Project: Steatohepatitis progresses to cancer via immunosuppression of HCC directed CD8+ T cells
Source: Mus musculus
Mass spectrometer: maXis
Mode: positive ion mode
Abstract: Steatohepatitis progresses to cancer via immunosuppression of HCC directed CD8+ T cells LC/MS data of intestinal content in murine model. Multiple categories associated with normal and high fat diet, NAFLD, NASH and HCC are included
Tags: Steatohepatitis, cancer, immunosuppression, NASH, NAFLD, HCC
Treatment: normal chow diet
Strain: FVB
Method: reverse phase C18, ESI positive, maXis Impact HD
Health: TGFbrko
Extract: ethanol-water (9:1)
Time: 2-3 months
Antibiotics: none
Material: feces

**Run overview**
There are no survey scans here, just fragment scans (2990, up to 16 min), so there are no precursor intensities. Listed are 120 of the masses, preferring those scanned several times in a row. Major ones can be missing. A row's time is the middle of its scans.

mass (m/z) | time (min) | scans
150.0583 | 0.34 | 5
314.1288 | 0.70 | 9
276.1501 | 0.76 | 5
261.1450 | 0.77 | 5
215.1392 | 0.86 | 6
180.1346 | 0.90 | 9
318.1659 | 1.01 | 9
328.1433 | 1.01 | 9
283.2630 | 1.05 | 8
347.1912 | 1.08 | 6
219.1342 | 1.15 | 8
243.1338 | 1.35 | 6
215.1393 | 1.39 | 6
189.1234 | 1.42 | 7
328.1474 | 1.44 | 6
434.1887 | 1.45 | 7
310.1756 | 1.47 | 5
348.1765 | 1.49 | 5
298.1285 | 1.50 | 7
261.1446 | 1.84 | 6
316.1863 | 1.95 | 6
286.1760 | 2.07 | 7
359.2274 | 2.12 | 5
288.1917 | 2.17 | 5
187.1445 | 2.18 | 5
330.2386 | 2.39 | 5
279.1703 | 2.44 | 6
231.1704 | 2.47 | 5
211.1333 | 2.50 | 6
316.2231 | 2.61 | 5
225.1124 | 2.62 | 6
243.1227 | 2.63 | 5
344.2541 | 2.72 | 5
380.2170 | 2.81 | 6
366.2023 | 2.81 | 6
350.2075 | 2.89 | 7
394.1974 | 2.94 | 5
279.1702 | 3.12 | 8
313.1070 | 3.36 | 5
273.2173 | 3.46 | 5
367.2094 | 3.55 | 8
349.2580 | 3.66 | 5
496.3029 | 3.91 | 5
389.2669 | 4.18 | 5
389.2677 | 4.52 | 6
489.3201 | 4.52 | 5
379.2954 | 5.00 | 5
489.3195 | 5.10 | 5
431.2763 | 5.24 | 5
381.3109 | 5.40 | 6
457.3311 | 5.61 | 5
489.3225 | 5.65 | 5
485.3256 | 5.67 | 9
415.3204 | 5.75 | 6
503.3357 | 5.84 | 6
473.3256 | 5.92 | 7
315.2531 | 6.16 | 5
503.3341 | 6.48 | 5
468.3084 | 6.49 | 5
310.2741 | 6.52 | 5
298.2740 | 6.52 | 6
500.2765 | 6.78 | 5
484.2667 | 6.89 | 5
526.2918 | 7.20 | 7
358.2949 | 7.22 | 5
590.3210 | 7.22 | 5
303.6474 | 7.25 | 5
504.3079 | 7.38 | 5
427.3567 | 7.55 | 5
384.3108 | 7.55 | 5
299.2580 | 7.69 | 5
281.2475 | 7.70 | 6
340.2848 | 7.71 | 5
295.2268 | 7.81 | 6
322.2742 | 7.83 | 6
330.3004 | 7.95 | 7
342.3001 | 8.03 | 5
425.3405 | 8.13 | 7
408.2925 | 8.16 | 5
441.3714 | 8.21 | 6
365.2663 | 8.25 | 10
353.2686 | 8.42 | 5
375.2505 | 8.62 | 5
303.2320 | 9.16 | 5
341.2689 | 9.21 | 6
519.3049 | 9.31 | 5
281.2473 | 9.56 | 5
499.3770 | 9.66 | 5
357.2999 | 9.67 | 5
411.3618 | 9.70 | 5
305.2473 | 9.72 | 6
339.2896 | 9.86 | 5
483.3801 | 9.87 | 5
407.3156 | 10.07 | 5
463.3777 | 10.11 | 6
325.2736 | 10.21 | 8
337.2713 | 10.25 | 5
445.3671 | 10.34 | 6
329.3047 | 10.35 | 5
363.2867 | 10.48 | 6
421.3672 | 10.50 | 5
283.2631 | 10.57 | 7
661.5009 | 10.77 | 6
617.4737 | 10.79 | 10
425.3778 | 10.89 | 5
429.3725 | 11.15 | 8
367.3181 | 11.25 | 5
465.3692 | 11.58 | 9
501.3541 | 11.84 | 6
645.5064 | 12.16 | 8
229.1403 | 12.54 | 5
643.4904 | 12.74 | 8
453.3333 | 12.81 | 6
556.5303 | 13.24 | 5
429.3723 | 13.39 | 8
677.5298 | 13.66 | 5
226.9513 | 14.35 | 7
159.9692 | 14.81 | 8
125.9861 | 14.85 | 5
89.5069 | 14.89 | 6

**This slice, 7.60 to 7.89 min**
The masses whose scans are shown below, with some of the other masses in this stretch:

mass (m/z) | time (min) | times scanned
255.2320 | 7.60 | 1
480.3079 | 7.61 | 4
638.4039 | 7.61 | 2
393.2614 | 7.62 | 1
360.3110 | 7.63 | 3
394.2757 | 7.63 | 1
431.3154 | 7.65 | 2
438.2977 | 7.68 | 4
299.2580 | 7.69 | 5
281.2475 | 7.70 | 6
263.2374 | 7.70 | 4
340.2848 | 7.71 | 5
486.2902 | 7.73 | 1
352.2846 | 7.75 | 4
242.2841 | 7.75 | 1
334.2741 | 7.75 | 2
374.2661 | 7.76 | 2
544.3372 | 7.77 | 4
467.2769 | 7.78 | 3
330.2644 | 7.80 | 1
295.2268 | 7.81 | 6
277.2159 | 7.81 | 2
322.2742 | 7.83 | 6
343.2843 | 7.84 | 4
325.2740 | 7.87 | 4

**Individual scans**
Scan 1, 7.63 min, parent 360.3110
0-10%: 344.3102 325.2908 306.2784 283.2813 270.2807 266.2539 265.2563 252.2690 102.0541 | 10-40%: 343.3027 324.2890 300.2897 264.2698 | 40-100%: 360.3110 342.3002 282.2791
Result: Tentative: Cer 20:0;O3 (C20H41NO4, [M+H]+). Sum composition; the individual chains are not resolved. Class: ceramide.
Peaks: 102.0541 C4H8NO2+ | 252.2690 C17H34N+ loss of C3H8O4 | 264.2698 C18H34N+ | 270.2807 C17H36NO+ loss of C3H6O3 | 282.2791 C18H36NO+ loss of C2H6O3 | 300.2897 C18H38NO2+ loss of C2H4O2 | 306.2784 C20H36NO+ loss of 3 H2O | 324.2890 C20H38NO2+ loss of 2 H2O | 342.3002 C20H40NO3+ loss of H2O | 360.3110 precursor

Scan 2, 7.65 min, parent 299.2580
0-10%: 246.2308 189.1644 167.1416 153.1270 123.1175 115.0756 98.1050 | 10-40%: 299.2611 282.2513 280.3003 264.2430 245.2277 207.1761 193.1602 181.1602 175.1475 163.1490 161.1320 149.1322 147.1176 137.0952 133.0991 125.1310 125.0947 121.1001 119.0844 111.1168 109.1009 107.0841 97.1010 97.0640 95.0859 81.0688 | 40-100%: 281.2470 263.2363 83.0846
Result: Composition C18H35O3+; not identified further.
Peaks: 83.0846 C6H11+ | 95.0859 C7H11+ | 97.0640 C6H9O+ | 97.1010 C7H13+ | 109.1009 C8H13+ loss of C10H22O3 | 111.1168 C8H15+ loss of C10H20O3 | 115.0756 C6H11O2+ loss of C12H24O | 123.1175 C9H15+ loss of C9H20O3 | 137.0952 C9H13O+ | 147.1176 C11H15+ | 149.1322 C11H17+ | 153.1270 C10H17O+ loss of C8H18O2 | 161.1320 C12H17+ | 163.1490 C12H19+ | 245.2277 C18H29+ loss of 3 H2O | 263.2363 C18H31O+ loss of 2 H2O | 281.2470 C18H33O2+ loss of H2O | 299.2611 precursor

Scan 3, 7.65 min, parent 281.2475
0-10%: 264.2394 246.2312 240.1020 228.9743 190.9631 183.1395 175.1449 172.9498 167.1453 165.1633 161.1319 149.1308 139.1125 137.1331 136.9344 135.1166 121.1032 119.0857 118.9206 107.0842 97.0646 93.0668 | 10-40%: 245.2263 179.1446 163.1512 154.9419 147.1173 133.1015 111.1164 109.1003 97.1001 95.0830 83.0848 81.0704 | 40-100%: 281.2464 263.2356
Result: Likely formula C18H32O2 ([M+H]+, ion C18H33O2+). Class: Fatty Acyls.
Peaks: 81.0704 C6H9+ | 83.0848 C6H11+ loss of C12H22O2 | 97.0646 C6H9O+ loss of C12H24O | 109.1003 C8H13+ loss of C10H20O2 | 111.1164 C8H15+ loss of C10H18O2 | 119.0857 C9H11+ | 133.1015 C10H13+ | 135.1166 C10H15+ loss of C8H18O2 | 137.1331 C10H17+ loss of C8H16O2 | 139.1125 C9H15O+ loss of C9H18O | 147.1173 C11H15+ | 165.1633 C12H21+ loss of C6H12O2 | 245.2263 C18H29+ loss of 2 H2O | 263.2356 C18H31O+ loss of H2O | 281.2464 precursor

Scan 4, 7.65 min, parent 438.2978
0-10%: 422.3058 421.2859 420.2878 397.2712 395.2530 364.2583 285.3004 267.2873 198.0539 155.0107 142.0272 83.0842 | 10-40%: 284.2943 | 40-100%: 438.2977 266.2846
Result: Lipid LPE O-16:1 (C21H44NO6P, [M+H]+); chains and positions are not fixed.
Peaks: 155.0107 C3H8O5P+ | 266.2846 C18H36N+ loss of C3H9O6P | 284.2943 C18H38NO+ loss of C3H7O5P | 397.2712 C19H42O6P+ loss of C2H3N | 420.2878 C21H43NO5P+ loss of H2O | 438.2977 precursor

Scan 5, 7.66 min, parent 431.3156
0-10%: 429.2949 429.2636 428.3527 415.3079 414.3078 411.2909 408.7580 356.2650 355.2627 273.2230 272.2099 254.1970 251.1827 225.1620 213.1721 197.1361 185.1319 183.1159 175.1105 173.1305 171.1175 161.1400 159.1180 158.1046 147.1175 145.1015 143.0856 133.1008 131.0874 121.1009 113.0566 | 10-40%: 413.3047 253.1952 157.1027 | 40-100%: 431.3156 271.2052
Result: Likely formula C27H42O4 ([M+H]+, ion C27H43O4+).
Peaks: 121.1009 C9H13+ | 133.1008 C10H13+ | 143.0856 C11H11+ | 145.1015 C11H13+ | 147.1175 C11H15+ | 171.1175 C13H15+ | 183.1159 C14H15+ | 185.1319 C14H17+ | 253.1952 C19H25+ loss of C8H18O4 | 271.2052 C19H27O+ loss of C8H16O3 | 355.2627 C24H35O2+ loss of C3H8O2 | 413.3047 C27H41O3+ loss of H2O | 431.3156 precursor

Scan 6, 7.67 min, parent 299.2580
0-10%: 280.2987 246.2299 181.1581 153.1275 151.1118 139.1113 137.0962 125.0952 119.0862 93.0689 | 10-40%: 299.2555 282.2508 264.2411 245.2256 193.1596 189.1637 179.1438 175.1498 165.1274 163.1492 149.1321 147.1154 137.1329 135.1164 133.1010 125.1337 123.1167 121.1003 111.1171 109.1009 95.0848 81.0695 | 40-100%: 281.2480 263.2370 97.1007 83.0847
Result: Level 3: related to FA 18:2, with +H2O (+18.0106 Da). Ion formula C18H35O3+. Suggests water added: a hydrated form, or a less dehydrated ion of the same compound. The scaffold is a hypothesis.
Peaks: 81.0695 C6H9+ | 83.0847 C6H11+ | 93.0689 C7H9+ | 95.0848 C7H11+ | 97.1007 C7H13+ | 109.1009 C8H13+ loss of C10H22O3 | 111.1171 C8H15+ loss of C10H20O3 | 119.0862 C9H11+ | 121.1003 C9H13+ | 123.1167 C9H15+ loss of C9H20O3 | 125.0952 C8H13O+ loss of C10H22O2 | 133.1010 C10H13+ | 135.1164 C10H15+ | 137.0962 C9H13O+ | 137.1329 C10H17+ loss of C8H18O3 | 139.1113 C9H15O+ loss of C9H20O2 | 149.1321 C11H17+ | 151.1118 C10H15O+ | 153.1275 C10H17O+ loss of C8H18O2 | 181.1581 C12H21O+ loss of C6H14O2 | 245.2256 C18H29+ loss of 3 H2O | 263.2370 C18H31O+ loss of 2 H2O | 281.2480 C18H33O2+ loss of H2O | 299.2555 precursor

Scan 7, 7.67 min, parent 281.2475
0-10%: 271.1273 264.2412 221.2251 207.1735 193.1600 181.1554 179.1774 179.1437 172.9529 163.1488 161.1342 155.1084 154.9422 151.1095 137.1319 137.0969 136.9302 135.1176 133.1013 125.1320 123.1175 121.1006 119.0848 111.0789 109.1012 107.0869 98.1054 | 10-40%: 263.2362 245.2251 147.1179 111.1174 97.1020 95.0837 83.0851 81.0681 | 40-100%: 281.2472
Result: Likely formula C18H32O2 ([M+H]+, ion C18H33O2+).
Peaks: 83.0851 C6H11+ loss of C12H22O2 | 97.1020 C7H13+ loss of C11H20O2 | 109.1012 C8H13+ loss of C10H20O2 | 111.1174 C8H15+ loss of C10H18O2 | 119.0848 C9H11+ | 121.1006 C9H13+ loss of C9H20O2 | 123.1175 C9H15+ loss of C9H18O2 | 125.1320 C9H17+ loss of C9H16O2 | 133.1013 C10H13+ | 135.1176 C10H15+ loss of C8H18O2 | 137.0969 C9H13O+ loss of C9H20O | 137.1319 C10H17+ loss of C8H16O2 | 147.1179 C11H15+ | 163.1488 C12H19+ loss of C6H14O2 | 179.1437 C12H19O+ loss of C6H14O | 207.1735 C14H23O+ loss of C4H10O | 263.2362 C18H31O+ loss of H2O | 281.2472 precursor

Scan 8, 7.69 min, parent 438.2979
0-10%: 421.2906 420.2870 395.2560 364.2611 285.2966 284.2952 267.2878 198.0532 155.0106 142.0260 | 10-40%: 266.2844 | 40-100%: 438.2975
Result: Tentative: LPE O-16:1 (C21H44NO6P, [M+H]+). The chain is known only by its carbons and double bonds.
Peaks: 142.0260 C2H9NO4P+ | 155.0106 C3H8O5P+ | 198.0532 C5H13NO5P+ | 266.2844 C18H36N+ loss of C3H9O6P | 284.2952 C18H38NO+ loss of C3H7O5P | 364.2611 C18H39NO4P+ loss of C3H6O2 | 420.2870 C21H43NO5P+ loss of H2O | 438.2975 precursor

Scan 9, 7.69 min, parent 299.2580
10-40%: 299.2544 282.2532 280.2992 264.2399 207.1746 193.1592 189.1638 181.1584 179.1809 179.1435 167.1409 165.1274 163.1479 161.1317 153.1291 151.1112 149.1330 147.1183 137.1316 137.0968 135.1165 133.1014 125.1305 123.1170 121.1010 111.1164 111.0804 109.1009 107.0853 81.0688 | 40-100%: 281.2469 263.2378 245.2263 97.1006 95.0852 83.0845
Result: Composition C18H35O3+; not identified further.
Peaks: 95.0852 C7H11+ | 97.1006 C7H13+ | 107.0853 C8H11+ | 109.1009 C8H13+ loss of C10H22O3 | 111.0804 C7H11O+ loss of C11H24O2 | 111.1164 C8H15+ loss of C10H20O3 | 121.1010 C9H13+ | 123.1170 C9H15+ loss of C9H20O3 | 133.1014 C10H13+ | 135.1165 C10H15+ | 137.0968 C9H13O+ | 137.1316 C10H17+ loss of C8H18O3 | 149.1330 C11H17+ | 151.1112 C10H15O+ | 161.1317 C12H17+ | 163.1479 C12H19+ | 181.1584 C12H21O+ loss of C6H14O2 | 245.2263 C18H29+ loss of 3 H2O | 263.2378 C18H31O+ loss of 2 H2O | 281.2469 C18H33O2+ loss of H2O

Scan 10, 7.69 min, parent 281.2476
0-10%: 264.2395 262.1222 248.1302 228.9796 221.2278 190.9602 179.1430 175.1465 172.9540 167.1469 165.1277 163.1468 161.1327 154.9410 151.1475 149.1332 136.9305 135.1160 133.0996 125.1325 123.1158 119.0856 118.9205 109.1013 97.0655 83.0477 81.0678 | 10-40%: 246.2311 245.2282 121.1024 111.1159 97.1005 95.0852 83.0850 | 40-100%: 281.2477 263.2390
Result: Composition C18H33O2+; not identified further. This scan alone may not settle the call.

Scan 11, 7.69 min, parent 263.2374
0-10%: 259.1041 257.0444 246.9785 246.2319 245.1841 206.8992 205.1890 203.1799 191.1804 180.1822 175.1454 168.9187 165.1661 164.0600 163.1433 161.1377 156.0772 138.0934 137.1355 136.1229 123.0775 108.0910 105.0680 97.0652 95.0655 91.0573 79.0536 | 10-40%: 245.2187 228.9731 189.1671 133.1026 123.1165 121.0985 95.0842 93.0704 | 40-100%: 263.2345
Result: Appears at about the same time as scan 3, and together they fit one molecule, C18H32O2, as [M+H]+ there and [M+H-H2O]+ here. Without that clue: Small ions: 123.1165 C9H15+, 97.0652 C6H9O+, 93.0704 C7H9+, 79.0536 C6H7+.

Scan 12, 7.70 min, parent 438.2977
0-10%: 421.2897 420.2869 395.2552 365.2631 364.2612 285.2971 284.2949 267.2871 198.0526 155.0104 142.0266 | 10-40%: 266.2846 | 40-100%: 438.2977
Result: Level 3: C21H44NO6P | [M+H]+ | LPE O-16:1 or isomer. Double-bond position and branching are not determined. (ether lysophosphatidylethanolamine).
Peaks: 142.0266 C2H9NO4P+ | 155.0104 C3H8O5P+ | 198.0526 C5H13NO5P+ | 266.2846 C18H36N+ loss of C3H9O6P | 284.2949 C18H38NO+ loss of C3H7O5P | 364.2612 C18H39NO4P+ loss of C3H6O2 | 420.2869 C21H43NO5P+ loss of H2O | 438.2977 precursor

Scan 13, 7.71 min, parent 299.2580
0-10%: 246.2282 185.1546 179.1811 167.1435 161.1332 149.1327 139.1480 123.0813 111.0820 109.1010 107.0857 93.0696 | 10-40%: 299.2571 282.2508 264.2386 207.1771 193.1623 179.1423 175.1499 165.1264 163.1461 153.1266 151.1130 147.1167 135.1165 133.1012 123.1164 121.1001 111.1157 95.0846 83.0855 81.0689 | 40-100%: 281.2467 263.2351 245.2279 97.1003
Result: Composition C18H35O3+; not identified further. This scan alone may not settle the call.

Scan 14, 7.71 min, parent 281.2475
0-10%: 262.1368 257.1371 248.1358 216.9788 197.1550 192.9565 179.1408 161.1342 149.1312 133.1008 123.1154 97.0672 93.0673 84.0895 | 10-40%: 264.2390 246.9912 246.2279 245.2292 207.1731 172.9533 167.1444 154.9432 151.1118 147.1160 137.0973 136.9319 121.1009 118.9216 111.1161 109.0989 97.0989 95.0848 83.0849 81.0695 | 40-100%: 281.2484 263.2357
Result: Composition C18H33O2+; not identified further.

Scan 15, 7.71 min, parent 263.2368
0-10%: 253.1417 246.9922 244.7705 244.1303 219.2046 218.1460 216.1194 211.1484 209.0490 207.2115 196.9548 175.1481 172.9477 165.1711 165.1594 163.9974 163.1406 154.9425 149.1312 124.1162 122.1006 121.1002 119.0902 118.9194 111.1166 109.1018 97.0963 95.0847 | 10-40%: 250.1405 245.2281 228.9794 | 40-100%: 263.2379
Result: Comes out with scan 3, and together they fit one molecule, C18H32O2, as [M+H]+ there and [M+H-H2O]+ here. So this ion is probably C18H31O+.

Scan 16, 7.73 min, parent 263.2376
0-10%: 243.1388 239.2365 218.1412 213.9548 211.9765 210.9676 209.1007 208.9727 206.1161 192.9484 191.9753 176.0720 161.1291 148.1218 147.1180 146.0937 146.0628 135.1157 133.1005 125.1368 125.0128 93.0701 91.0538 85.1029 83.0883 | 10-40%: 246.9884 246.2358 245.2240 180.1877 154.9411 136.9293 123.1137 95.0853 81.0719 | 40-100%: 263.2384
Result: Appears at about the same time as scan 3, and the two masses fit one molecule, C18H32O2, as [M+H]+ there and [M+H-H2O]+ here. The ion is then C18H31O+.

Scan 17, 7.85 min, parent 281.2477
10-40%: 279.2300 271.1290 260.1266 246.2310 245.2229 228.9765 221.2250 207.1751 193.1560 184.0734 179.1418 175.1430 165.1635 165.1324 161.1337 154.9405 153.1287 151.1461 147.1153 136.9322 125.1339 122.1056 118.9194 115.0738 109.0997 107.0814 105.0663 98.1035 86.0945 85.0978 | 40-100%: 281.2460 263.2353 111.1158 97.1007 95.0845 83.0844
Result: Small ions: 165.1635 C12H21+, 97.1007 C7H13+.

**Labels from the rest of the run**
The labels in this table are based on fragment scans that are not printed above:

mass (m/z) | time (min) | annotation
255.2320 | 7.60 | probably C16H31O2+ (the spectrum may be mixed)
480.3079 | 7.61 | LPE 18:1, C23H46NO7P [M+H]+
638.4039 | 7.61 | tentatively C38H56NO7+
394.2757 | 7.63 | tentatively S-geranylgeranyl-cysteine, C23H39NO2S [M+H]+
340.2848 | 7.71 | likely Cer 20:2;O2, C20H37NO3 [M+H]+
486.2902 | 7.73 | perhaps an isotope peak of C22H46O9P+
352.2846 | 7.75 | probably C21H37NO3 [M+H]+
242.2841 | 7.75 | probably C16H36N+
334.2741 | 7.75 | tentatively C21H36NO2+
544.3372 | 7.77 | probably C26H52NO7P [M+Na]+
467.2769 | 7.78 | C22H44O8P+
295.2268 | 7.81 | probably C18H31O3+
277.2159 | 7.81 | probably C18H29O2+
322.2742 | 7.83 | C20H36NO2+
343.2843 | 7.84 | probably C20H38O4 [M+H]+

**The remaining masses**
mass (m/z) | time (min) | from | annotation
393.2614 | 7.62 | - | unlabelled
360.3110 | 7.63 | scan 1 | tentatively Cer 20:0;O3 or an isomer, C20H41NO4 [M+H]+
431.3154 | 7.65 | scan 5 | probably C27H42O4 [M+H]+
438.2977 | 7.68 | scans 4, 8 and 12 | LPE O-16:1, C21H44NO6P [M+H]+
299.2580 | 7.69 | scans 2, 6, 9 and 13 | C18H35O3+
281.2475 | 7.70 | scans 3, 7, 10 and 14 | probably C18H32O2 [M+H]+
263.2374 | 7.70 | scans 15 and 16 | tentatively C18H31O+
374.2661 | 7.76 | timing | probably [M+Na]+ of the molecule that gives 352.2846 (C21H37NO3)
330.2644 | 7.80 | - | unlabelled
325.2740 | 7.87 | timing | probably [M+H-H2O]+ of the molecule that gives 343.2843 (C20H38O4)

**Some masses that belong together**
- At 7.75 min, 2 masses probably come from one molecule, C21H37NO3: 352.2846 [M+H]+ and 374.2661 [M+Na]+.
- At 7.84 min, 2 masses probably come from one molecule, C20H38O4: 343.2843 [M+H]+ and 325.2740 [M+H-H2O]+.